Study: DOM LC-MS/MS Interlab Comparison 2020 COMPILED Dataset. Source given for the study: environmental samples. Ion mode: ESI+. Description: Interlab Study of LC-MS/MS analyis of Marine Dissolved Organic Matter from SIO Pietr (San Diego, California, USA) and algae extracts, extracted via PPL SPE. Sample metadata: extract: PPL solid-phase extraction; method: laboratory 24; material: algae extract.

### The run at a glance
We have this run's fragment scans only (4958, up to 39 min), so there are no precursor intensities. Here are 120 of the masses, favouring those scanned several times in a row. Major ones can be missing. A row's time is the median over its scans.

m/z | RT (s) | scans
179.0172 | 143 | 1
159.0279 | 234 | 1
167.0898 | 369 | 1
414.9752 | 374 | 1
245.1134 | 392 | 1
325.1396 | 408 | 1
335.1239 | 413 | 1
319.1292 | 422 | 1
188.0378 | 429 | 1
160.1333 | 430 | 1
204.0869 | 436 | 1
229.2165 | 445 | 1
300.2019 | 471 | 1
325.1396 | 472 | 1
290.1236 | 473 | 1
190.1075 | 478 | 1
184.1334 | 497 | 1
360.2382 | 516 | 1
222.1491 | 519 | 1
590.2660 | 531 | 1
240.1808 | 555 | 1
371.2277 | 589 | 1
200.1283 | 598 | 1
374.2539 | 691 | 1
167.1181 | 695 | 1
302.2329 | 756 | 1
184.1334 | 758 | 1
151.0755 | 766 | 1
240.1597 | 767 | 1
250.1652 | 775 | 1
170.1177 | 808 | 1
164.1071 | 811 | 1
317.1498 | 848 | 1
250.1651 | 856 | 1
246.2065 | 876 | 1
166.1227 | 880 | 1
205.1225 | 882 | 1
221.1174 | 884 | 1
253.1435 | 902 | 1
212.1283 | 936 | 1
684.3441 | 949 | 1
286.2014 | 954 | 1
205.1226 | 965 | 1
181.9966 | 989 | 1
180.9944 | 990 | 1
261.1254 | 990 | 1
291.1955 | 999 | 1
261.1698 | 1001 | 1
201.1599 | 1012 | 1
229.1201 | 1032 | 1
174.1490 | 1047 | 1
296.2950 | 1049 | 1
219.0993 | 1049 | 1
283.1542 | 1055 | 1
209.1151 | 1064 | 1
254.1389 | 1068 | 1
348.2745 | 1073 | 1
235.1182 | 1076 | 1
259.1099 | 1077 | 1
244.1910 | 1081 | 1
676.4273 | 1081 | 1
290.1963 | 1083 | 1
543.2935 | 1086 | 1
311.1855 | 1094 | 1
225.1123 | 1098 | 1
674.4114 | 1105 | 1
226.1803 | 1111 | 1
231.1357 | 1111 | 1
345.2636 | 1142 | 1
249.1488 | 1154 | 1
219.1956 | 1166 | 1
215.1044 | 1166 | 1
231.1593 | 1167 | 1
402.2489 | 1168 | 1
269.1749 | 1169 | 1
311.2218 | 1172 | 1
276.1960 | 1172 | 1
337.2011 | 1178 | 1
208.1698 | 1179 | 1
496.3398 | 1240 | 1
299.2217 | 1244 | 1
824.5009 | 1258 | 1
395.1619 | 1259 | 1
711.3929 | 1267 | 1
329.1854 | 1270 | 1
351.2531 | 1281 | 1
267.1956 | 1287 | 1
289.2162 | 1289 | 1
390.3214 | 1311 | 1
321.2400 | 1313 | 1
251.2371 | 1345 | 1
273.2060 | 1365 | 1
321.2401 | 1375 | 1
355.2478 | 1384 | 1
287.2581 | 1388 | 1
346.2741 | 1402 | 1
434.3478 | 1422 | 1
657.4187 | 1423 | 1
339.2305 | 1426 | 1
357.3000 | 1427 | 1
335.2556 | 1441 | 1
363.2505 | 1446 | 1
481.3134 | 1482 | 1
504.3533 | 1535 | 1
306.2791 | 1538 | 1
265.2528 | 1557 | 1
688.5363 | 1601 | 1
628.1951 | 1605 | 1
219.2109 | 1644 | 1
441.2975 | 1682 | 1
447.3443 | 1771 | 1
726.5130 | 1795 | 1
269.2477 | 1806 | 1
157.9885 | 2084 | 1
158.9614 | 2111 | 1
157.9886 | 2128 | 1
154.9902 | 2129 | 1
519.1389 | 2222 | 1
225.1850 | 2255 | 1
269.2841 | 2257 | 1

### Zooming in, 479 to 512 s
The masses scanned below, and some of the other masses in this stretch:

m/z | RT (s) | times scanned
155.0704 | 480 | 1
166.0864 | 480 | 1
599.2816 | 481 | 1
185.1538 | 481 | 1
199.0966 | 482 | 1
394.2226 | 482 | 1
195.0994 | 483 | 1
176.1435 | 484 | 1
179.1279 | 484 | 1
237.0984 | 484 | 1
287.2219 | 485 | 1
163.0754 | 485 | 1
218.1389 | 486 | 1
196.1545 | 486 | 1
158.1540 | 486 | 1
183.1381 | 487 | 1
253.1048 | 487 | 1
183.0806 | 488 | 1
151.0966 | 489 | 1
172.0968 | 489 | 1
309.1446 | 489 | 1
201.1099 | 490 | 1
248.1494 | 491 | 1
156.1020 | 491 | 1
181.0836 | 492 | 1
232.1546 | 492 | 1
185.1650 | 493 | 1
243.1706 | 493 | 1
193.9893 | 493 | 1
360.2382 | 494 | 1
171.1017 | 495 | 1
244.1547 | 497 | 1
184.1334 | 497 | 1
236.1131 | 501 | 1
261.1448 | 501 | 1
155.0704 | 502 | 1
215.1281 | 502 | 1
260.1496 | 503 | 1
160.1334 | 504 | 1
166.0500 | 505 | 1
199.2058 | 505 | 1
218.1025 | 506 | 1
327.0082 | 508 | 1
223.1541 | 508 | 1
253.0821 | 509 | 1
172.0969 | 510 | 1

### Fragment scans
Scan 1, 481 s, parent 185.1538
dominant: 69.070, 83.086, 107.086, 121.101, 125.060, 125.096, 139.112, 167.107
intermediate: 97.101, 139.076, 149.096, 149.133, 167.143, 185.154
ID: Ion formula C11H21O2+; adduct and structure open. Confidence 1.00.
Fragment ions: 69.070 = C5H9+; 83.086 = C6H11+; 97.101 = C7H13+ (C4H8O2 lost); 107.086 = C8H11+; 125.096 = C8H13O+ (C3H8O lost); 139.112 = C9H15O+ (C2H6O lost); 149.133 = C11H17+ (2 H2O lost); 167.143 = C11H19O+ (H2O lost); 185.154 = C11H21O2+ precursor

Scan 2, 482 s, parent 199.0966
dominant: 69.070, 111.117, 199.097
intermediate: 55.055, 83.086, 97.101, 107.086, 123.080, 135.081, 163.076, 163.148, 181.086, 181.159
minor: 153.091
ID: Ion formula C10H15O4+; adduct and structure open. Confidence 1.00.
Fragment ions: 55.055 = C4H7+; 69.070 = C5H9+; 83.086 = C6H11+; 97.101 = C7H13+; 107.086 = C8H11+ (C2H4O4 lost); 111.117 = C8H15+ (C2O4 lost); 123.080 = C8H11O+ (C2H4O3 lost); 135.081 = C9H11O+ (CH2O2 + H2O lost); 153.091 = C9H13O2+ (CH2O2 lost); 163.076 = C10H11O2+ (2 H2O lost); 181.086 = C10H13O3+ (H2O lost); 199.097 = C10H15O4+ precursor

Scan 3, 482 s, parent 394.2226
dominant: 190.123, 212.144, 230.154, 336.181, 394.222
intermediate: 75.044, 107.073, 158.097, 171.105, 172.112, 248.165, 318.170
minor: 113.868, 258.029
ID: Ion formula C21H32NO6+; adduct and structure open. Confidence 0.96.
Fragment ions: 75.044 = C3H7O2+; 107.073 = C7H9N+•; 158.097 = C11H12N+; 171.105 = C12H13N+•; 172.112 = C12H14N+; 190.123 = C12H16NO+; 212.144 = C15H18N+; 230.154 = C15H20NO+; 248.165 = C15H22NO2+; 318.170 = C18H24NO4+ (C3H8O2 lost); 336.181 = C18H26NO5+ (C3H6O lost); 394.222 = C21H32NO6+ precursor

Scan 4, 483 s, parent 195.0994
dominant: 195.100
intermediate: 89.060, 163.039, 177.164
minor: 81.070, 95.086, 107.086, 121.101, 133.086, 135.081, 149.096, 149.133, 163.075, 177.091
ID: Ion formula C9H16NaO3+; adduct and structure open. Another ion of the same compound would help confirm this.

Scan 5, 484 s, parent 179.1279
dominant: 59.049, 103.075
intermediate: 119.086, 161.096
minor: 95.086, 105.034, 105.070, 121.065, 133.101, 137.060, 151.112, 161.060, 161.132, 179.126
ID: C8H19O4+; most likely C8H18O4 as [M+H]+. No structure assigned. Confidence 0.98.
Structure candidates for C8H18O4 [M+H]+, most likely first: 0.14 2-(2-(2-ethoxyethoxy)ethoxy)ethanol, COCCOCCOCCOC; 0.86 not listed
Fragment ions: 59.049 = C3H7O+; 95.086 = C7H11+; 103.075 = C5H11O2+ (C3H8O2 lost); 179.126 = C8H19O4+ precursor

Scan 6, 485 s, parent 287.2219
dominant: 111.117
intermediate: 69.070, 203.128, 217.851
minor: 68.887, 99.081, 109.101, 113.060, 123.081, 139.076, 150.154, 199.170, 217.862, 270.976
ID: Likely 2,2,4-Trimethyl-1,3-pentadienol diisobutyrate, CC(C)C(=O)OCC(C)(C)C(OC(=O)C(C)C)C(C)C or a close isomer (C16H30O4, [M+H]+). Confidence 0.70. Class: Carboxylic acids and derivatives.
Structure candidates for C16H30O4 [M+H]+, most likely first: 0.44 2,2,4-Trimethyl-1,3-pentadienol diisobutyrate, CC(C)C(=O)OCC(C)(C)C(OC(=O)C(C)C)C(C)C; 0.56 not listed
Fragment ions: 69.070 = C5H9+; 109.101 = C8H13+; 111.117 = C8H15+; 113.060 = C6H9O2+; 123.081 = C8H11O+; 199.170 = C12H23O2+ (C4H8O2 lost); 203.128 = C10H19O4+ (C6H12 lost)

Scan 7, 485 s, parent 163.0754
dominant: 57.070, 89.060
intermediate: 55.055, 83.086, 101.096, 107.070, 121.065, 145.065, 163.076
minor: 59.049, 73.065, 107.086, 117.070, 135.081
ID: Ion formula C10H11O2+; adduct and structure open.

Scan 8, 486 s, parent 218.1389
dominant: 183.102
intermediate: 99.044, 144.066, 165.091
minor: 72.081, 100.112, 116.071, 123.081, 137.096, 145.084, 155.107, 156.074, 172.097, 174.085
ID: C10H20NO4+; most likely C10H16O4 as [M+NH4]+. No structure assigned. Confidence 0.84.
Fragment ions: 99.044 = C5H7O2+; 123.081 = C8H11O+; 137.096 = C9H13O+; 155.107 = C9H15O2+ (CH5NO2 lost); 165.091 = C10H13O2+ (2 H2O + NH3 lost); 172.097 = C8H14NO3+ (C2H6O lost); 183.102 = C10H15O3+ (H2O + NH3 lost)

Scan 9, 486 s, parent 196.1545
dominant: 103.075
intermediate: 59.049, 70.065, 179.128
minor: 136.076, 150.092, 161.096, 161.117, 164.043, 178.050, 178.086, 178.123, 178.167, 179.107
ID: Appears at about the same time as scan 5, and the two masses fit one molecule, C8H18O4, as [M+H]+ there and [M+NH4]+ here. Tentatively 2-(2-(2-ethoxyethoxy)ethoxy)ethanol, COCCOCCOCCOC or a related isomer (C8H18O4, [M+NH4]+). Confidence 0.69. Class: Organooxygen compounds.
Structure candidates for C8H18O4 [M+NH4]+, most likely first: 0.29 2-(2-(2-ethoxyethoxy)ethoxy)ethanol, COCCOCCOCCOC; 0.71 not listed
Fragment ions: 59.049 = C3H7O+; 103.075 = C5H11O2+; 161.117 = C8H17O3+ (H2O + NH3 lost); 179.128 = C8H19O4+ (NH3 lost)

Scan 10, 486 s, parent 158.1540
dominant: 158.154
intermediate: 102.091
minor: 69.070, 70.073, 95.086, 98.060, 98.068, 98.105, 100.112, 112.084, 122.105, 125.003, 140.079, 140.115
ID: C9H20NO+; most likely C9H19NO as [M+H]+. No structure assigned.

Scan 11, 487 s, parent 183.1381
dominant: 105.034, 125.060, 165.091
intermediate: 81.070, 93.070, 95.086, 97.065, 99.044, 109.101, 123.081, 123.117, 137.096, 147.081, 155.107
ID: C11H19O2+; most likely C11H18O2 as [M+H]+. No structure assigned. Confidence 0.73.
Structure candidates for C11H18O2 [M+H]+, most likely first: 0.07 geranyl formate, CC(C)=CCCC(C)=CCOC=O; 0.07 6-(3-hexenyl)tetrahydro-2H-pyran-2-one, CCC=CCCC1CCCC(=O)O1; 0.86 not listed
Fragment ions: 81.070 = C6H9+; 93.070 = C7H9+ (C4H10O2 lost); 95.086 = C7H11+ (C4H8O2 lost); 97.065 = C6H9O+ (C5H10O lost); 99.044 = C5H7O2+ (C6H12 lost); 109.101 = C8H13+ (C3H6O2 lost); 123.081 = C8H11O+ (C3H8O lost); 123.117 = C9H15+ (C2H4O2 lost); 125.060 = C7H9O2+ (C4H10 lost); 137.096 = C9H13O+ (C2H6O lost); 155.107 = C9H15O2+ (C2H4 lost)

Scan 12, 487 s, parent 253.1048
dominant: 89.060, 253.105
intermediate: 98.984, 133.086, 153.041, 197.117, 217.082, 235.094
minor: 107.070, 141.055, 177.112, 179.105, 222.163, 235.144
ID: Ion formula C11H18NaO5+; adduct and structure open. Another ion of the same compound would help confirm this. Confidence 0.91.
Fragment ions: 89.060 = C4H9O2+; 107.070 = C4H11O3+; 133.086 = C6H13O3+; 141.055 = C7H9O3+; 177.112 = C8H17O4+ (C3HNaO lost); 179.105 = C9H16NaO2+ (C2H2O3 lost); 235.094 = C11H16NaO4+ (H2O lost); 253.105 = C11H18NaO5+ precursor

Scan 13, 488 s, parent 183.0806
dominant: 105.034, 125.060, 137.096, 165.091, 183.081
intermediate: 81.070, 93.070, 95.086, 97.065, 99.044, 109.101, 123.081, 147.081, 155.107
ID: Tentatively Benzophenone, O=C(c1ccccc1)c1ccccc1 or a related isomer (C13H10O, [M+H]+).

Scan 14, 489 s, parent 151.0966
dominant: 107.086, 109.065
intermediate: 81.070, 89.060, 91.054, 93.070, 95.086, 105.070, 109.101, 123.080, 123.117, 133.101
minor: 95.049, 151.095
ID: C6H15O4+; most likely C6H14O4 as [M+H]+. No structure assigned. Much of the strong signal is not assigned to this ion.

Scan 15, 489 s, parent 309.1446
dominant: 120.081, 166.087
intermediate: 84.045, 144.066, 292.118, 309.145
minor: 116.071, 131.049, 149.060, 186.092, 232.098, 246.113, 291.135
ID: C15H21N2O5+; most likely C15H20N2O5 as [M+H]+. No structure assigned. Confidence 0.99. Class: Carboxylic acids and derivatives.
Structure candidates for C15H20N2O5 [M+H]+, most likely first: 0.16 COC(=O)C(N)CCC(=O)NC(Cc1ccccc1)C(=O)O (in silico); 0.84 not listed
Fragment ions: 84.045 = C4H6NO+; 120.081 = C8H10N+; 144.066 = C6H10NO3+; 149.060 = C9H9O2+; 166.087 = C9H12NO2+; 186.092 = C12H12NO+; 246.113 = C14H16NO3+ (CH5NO2 lost); 292.118 = C15H18NO5+ (NH3 lost); 309.145 = C15H21N2O5+ precursor

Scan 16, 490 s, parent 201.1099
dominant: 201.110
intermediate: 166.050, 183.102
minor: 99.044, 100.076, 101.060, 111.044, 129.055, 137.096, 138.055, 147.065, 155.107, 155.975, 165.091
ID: Ion formula C8H18NaO4+; adduct and structure open. Another ion of the same compound would help confirm this.

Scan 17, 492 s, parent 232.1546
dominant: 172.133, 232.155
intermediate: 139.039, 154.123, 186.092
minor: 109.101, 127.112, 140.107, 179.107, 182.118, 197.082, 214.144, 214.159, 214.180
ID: Ion formula C11H22NO4+; adduct and structure open. Confidence 1.00.
Fragment ions: 109.101 = C8H13+; 127.112 = C8H15O+; 140.107 = C8H14NO+ (C3H8O3 lost); 154.123 = C9H16NO+ (C2H6O3 lost); 172.133 = C9H18NO2+ (C2H4O2 lost); 179.107 = C11H15O2+ (2 H2O + NH3 lost); 182.118 = C10H16NO2+; 214.144 = C11H20NO3+ (H2O lost); 232.155 = C11H22NO4+ precursor

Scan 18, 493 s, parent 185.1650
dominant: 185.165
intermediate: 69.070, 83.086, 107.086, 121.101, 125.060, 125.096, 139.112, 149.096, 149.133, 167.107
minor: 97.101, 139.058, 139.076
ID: By mass alone: 139.112 C9H15O+, 125.096 C8H13O+, 97.101 C7H13+, 83.086 C6H11+, 69.070 C5H9+.

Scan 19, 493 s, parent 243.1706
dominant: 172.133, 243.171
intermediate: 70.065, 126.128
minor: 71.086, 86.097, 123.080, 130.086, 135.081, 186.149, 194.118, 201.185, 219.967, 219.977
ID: C12H23N2O3+; most likely C12H22N2O3 as [M+H]+. No structure assigned. Confidence 0.81. Class: Carboxylic acids and derivatives.
Fragment ions: 70.065 = C4H8N+; 126.128 = C8H16N+; 130.086 = C6H12NO2+; 135.081 = C9H11O+; 172.133 = C9H18NO2+ (C3H5NO lost); 243.171 = C12H23N2O3+ precursor

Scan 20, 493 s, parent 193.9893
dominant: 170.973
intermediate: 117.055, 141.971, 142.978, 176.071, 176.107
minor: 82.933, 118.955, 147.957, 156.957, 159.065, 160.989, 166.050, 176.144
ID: Reads as inorganic or metal-containing ion. This scan alone may not settle the call. Confidence 0.78.

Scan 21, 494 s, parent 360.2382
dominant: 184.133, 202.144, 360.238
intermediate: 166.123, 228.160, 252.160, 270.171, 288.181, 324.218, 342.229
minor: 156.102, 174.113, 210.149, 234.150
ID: C18H34NO6+; most likely C18H33NO6 as [M+H]+. No structure assigned. Confidence 0.90.
Fragment ions: 156.102 = C8H14NO2+; 166.123 = C10H16NO+; 174.113 = C8H16NO3+; 184.133 = C10H18NO2+; 202.144 = C10H20NO3+; 210.149 = C12H20NO2+; 228.160 = C12H22NO3+; 270.171 = C14H24NO4+ (C4H10O2 lost); 288.181 = C14H26NO5+ (C4H8O lost); 324.218 = C18H30NO4+ (2 H2O lost); 342.229 = C18H32NO5+ (H2O lost); 360.238 = C18H34NO6+ precursor

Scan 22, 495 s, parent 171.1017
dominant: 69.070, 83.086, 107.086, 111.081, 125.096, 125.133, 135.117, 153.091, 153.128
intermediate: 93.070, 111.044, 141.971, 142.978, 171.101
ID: Ion formula C9H15O3+; adduct and structure open. Confidence 1.00.
Fragment ions: 69.070 = C5H9+; 83.086 = C6H11+ (C3H4O3 lost); 93.070 = C7H9+ (C2H6O3 lost); 107.086 = C8H11+ (CH2O2 + H2O lost); 111.044 = C6H7O2+ (C3H8O lost); 111.081 = C7H11O+ (C2H4O2 lost); 125.096 = C8H13O+ (CH2O2 lost); 153.091 = C9H13O2+ (H2O lost); 171.101 = C9H15O3+ precursor

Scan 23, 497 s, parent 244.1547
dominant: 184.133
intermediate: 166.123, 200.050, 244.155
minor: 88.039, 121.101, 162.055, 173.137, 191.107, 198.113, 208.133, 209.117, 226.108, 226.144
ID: Ion formula C12H22NO4+; adduct and structure open. Confidence 1.00.
Fragment ions: 166.123 = C10H16NO+ (C2H6O3 lost); 184.133 = C10H18NO2+ (C2H4O2 lost); 198.113 = C10H16NO3+ (C2H6O lost); 208.133 = C12H18NO2+ (2 H2O lost); 226.144 = C12H20NO3+ (H2O lost); 244.155 = C12H22NO4+ precursor

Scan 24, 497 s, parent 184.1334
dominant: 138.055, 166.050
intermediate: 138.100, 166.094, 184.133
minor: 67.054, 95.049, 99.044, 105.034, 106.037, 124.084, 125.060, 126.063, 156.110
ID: Ion formula C10H18NO2+; adduct and structure open. Much of the strong signal is not assigned to this ion.

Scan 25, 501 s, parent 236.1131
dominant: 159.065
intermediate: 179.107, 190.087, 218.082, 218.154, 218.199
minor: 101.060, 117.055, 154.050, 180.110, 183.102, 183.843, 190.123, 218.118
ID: Likely triacetin, CC(=O)OCC(COC(C)=O)OC(C)=O (C9H14O6, [M+NH4]+). Confidence 0.78.
Structure candidates for C9H14O6 [M+NH4]+, most likely first: 0.78 triacetin, CC(=O)OCC(COC(C)=O)OC(C)=O; 0.04 1,1-diacetyloxypropan-2-yl acetate, CC(=O)OC(C)C(OC(C)=O)OC(C)=O; 0.18 not listed
Fragment ions: 101.060 = C5H9O2+; 117.055 = C5H9O3+; 154.050 = C7H8NO3+; 159.065 = C7H11O4+ (C2H7NO2 lost)

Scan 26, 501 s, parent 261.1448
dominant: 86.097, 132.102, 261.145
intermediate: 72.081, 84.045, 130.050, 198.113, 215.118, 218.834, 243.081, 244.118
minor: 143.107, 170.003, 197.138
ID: C11H21N2O5+; most likely C11H20N2O5 as [M+H]+. No structure assigned. Confidence 0.96. Class: Carboxylic acids and derivatives.
Fragment ions: 72.081 = C4H10N+; 84.045 = C4H6NO+; 86.097 = C5H12N+; 130.050 = C5H8NO3+; 132.102 = C6H14NO2+; 143.107 = C8H15O2+; 198.113 = C10H16NO3+ (CH5NO2 lost); 244.118 = C11H18NO5+ (NH3 lost); 261.145 = C11H21N2O5+ precursor

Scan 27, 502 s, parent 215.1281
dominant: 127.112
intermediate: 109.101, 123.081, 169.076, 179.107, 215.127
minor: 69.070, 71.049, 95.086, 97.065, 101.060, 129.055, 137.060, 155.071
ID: Ion formula C11H19O4+; adduct and structure open. Confidence 0.96.
Fragment ions: 69.070 = C5H9+; 71.049 = C4H7O+; 95.086 = C7H11+; 97.065 = C6H9O+; 101.060 = C5H9O2+; 109.101 = C8H13+; 123.081 = C8H11O+ (C3H8O3 lost); 127.112 = C8H15O+ (C3H4O3 lost); 129.055 = C6H9O3+ (C5H10O lost); 137.060 = C8H9O2+; 155.071 = C8H11O3+ (C3H8O lost); 179.107 = C11H15O2+ (2 H2O lost); 215.127 = C11H19O4+ precursor

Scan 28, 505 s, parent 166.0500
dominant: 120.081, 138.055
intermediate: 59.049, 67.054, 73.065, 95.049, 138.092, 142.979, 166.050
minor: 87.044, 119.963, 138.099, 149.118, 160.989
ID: C8H8NO3+; most likely C8H7NO3 as [M+H]+. No structure assigned.

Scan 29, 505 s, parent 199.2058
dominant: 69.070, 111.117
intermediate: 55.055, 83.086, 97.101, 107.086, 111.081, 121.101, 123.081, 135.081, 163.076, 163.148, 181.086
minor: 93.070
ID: C13H27O+; most likely C13H26O as [M+H]+. No structure assigned. Confidence 0.96.
Fragment ions: 55.055 = C4H7+; 69.070 = C5H9+; 83.086 = C6H11+; 97.101 = C7H13+; 111.117 = C8H15+ (C5H12O lost)

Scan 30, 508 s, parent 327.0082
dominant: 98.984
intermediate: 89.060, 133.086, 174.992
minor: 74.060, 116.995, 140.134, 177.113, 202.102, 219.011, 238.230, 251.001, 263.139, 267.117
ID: Ion formula C9H19Cl3O4P+; adduct and structure open. Confidence 0.98. Class: Organic phosphoric acids and derivatives.
Structure candidates for C9H18Cl3O4P [M+H]+, most likely first: 0.28 Tris(1-chloro-2-propyl)phosphate, CC(CCl)OP(=O)(OC(C)CCl)OC(C)CCl; 0.05 bis(1-chloropropan-2-yl) 2-chloropropyl phosphate, CC(Cl)COP(=O)(OC(C)CCl)OC(C)CCl; 0.04 Tris(2-chloropropyl) phosphate, CC(Cl)COP(=O)(OCC(C)Cl)OCC(C)Cl; 0.63 not listed

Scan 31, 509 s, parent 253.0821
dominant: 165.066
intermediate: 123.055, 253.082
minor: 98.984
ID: Ion formula C11H13N2O5+; adduct and structure open. Confidence 0.94.
Fragment ions: 123.055 = C6H7N2O+; 165.066 = C8H9N2O2+ (C3H4O3 lost); 253.082 = C11H13N2O5+ precursor

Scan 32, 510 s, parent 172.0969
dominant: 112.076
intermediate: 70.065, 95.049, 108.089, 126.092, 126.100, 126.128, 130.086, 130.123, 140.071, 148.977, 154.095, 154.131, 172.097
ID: C8H14NO3+; most likely C8H13NO3 as [M+H]+. No structure assigned. Confidence 0.80.
Fragment ions: 70.065 = C4H8N+; 95.049 = C6H7O+ (C2H7NO2 lost); 112.076 = C6H10NO+ (C2H4O2 lost); 126.092 = C7H12NO+ (CH2O2 lost); 130.086 = C6H12NO2+ (C2H2O lost); 140.071 = C7H10NO2+ (CH4O lost); 172.097 = C8H14NO3+ precursor

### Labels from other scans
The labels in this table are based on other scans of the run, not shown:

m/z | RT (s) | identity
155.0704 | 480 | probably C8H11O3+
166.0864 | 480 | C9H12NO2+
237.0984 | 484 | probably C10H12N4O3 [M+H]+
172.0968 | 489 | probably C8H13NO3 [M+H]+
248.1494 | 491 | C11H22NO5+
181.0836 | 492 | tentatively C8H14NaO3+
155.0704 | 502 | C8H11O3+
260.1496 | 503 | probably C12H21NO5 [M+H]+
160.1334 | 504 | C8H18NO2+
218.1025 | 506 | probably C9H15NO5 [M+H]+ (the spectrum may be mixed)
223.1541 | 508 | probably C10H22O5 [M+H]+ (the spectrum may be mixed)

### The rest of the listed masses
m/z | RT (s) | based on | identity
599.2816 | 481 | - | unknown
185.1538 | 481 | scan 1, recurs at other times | C11H21O2+ (perhaps background, or a peak's tail)
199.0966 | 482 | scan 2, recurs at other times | C10H15O4+ (perhaps background, or a peak's tail)
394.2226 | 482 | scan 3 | C21H32NO6+
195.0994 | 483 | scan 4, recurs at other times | probably C9H16NaO3+ (perhaps background, or a peak's tail)
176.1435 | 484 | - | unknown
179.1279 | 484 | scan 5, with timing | probably [M+H]+ of the molecule that gives 196.1545 (tentatively 2-(2-(2-ethoxyethoxy)ethoxy)ethanol or an isomer), usually a lab contaminant
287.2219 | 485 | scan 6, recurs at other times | likely 2,2,4-Trimethyl-1,3-pentadienol diisobutyrate or an isomer, C16H30O4 [M+H]+, usually a lab contaminant (perhaps background, or a peak's tail)
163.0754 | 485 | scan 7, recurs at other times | probably C10H11O2+ (perhaps background, or a peak's tail)
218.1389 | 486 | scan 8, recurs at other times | probably C10H16O4 [M+NH4]+ (perhaps background, or a peak's tail)
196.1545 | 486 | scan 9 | tentatively 2-(2-(2-ethoxyethoxy)ethoxy)ethanol or an isomer, C8H18O4 [M+NH4]+, usually a lab contaminant
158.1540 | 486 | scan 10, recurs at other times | probably C9H19NO [M+H]+ (perhaps background, or a peak's tail)
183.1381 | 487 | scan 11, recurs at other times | probably C11H18O2 [M+H]+ (perhaps background, or a peak's tail)
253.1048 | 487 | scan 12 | probably C11H18NaO5+
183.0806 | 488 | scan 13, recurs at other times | tentatively Benzophenone or an isomer, C13H10O [M+H]+, usually a lab contaminant (perhaps background, or a peak's tail)
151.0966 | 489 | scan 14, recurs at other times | probably C6H14O4 [M+H]+ (the spectrum may be mixed) (perhaps background, or a peak's tail)
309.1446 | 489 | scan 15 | probably C15H20N2O5 [M+H]+
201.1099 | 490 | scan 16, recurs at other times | probably C8H18NaO4+ (perhaps background, or a peak's tail)
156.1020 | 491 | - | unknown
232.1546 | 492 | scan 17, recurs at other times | C11H22NO4+ (perhaps background, or a peak's tail)
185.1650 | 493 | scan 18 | unknown
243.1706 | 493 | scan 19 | probably C12H22N2O3 [M+H]+
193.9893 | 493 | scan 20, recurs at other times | probably an inorganic or metal-containing ion (perhaps background, or a peak's tail)
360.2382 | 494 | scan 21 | probably C18H33NO6 [M+H]+
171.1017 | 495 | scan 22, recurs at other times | C9H15O3+ (perhaps background, or a peak's tail)
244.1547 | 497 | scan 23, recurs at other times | C12H22NO4+ (perhaps background, or a peak's tail)
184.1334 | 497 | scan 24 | probably C10H18NO2+ (the spectrum may be mixed)
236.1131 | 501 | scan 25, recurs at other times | likely triacetin, C9H14O6 [M+NH4]+ (perhaps background, or a peak's tail)
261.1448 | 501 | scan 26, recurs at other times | probably C11H20N2O5 [M+H]+ (perhaps background, or a peak's tail)
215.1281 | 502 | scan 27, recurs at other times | C11H19O4+ (perhaps background, or a peak's tail)
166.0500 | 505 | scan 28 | probably C8H7NO3 [M+H]+
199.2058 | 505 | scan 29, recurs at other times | probably C13H26O [M+H]+ (perhaps background, or a peak's tail)
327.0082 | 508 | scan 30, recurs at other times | C9H19Cl3O4P+ (perhaps background, or a peak's tail)
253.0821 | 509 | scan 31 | C11H13N2O5+
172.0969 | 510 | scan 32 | probably C8H13NO3 [M+H]+

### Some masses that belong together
- At 486 s, 2 masses probably come from one molecule, tentatively 2-(2-(2-ethoxyethoxy)ethoxy)ethanol or an isomer (C8H18O4), usually a lab contaminant: 196.1545 [M+NH4]+ and 179.1279 [M+H]+.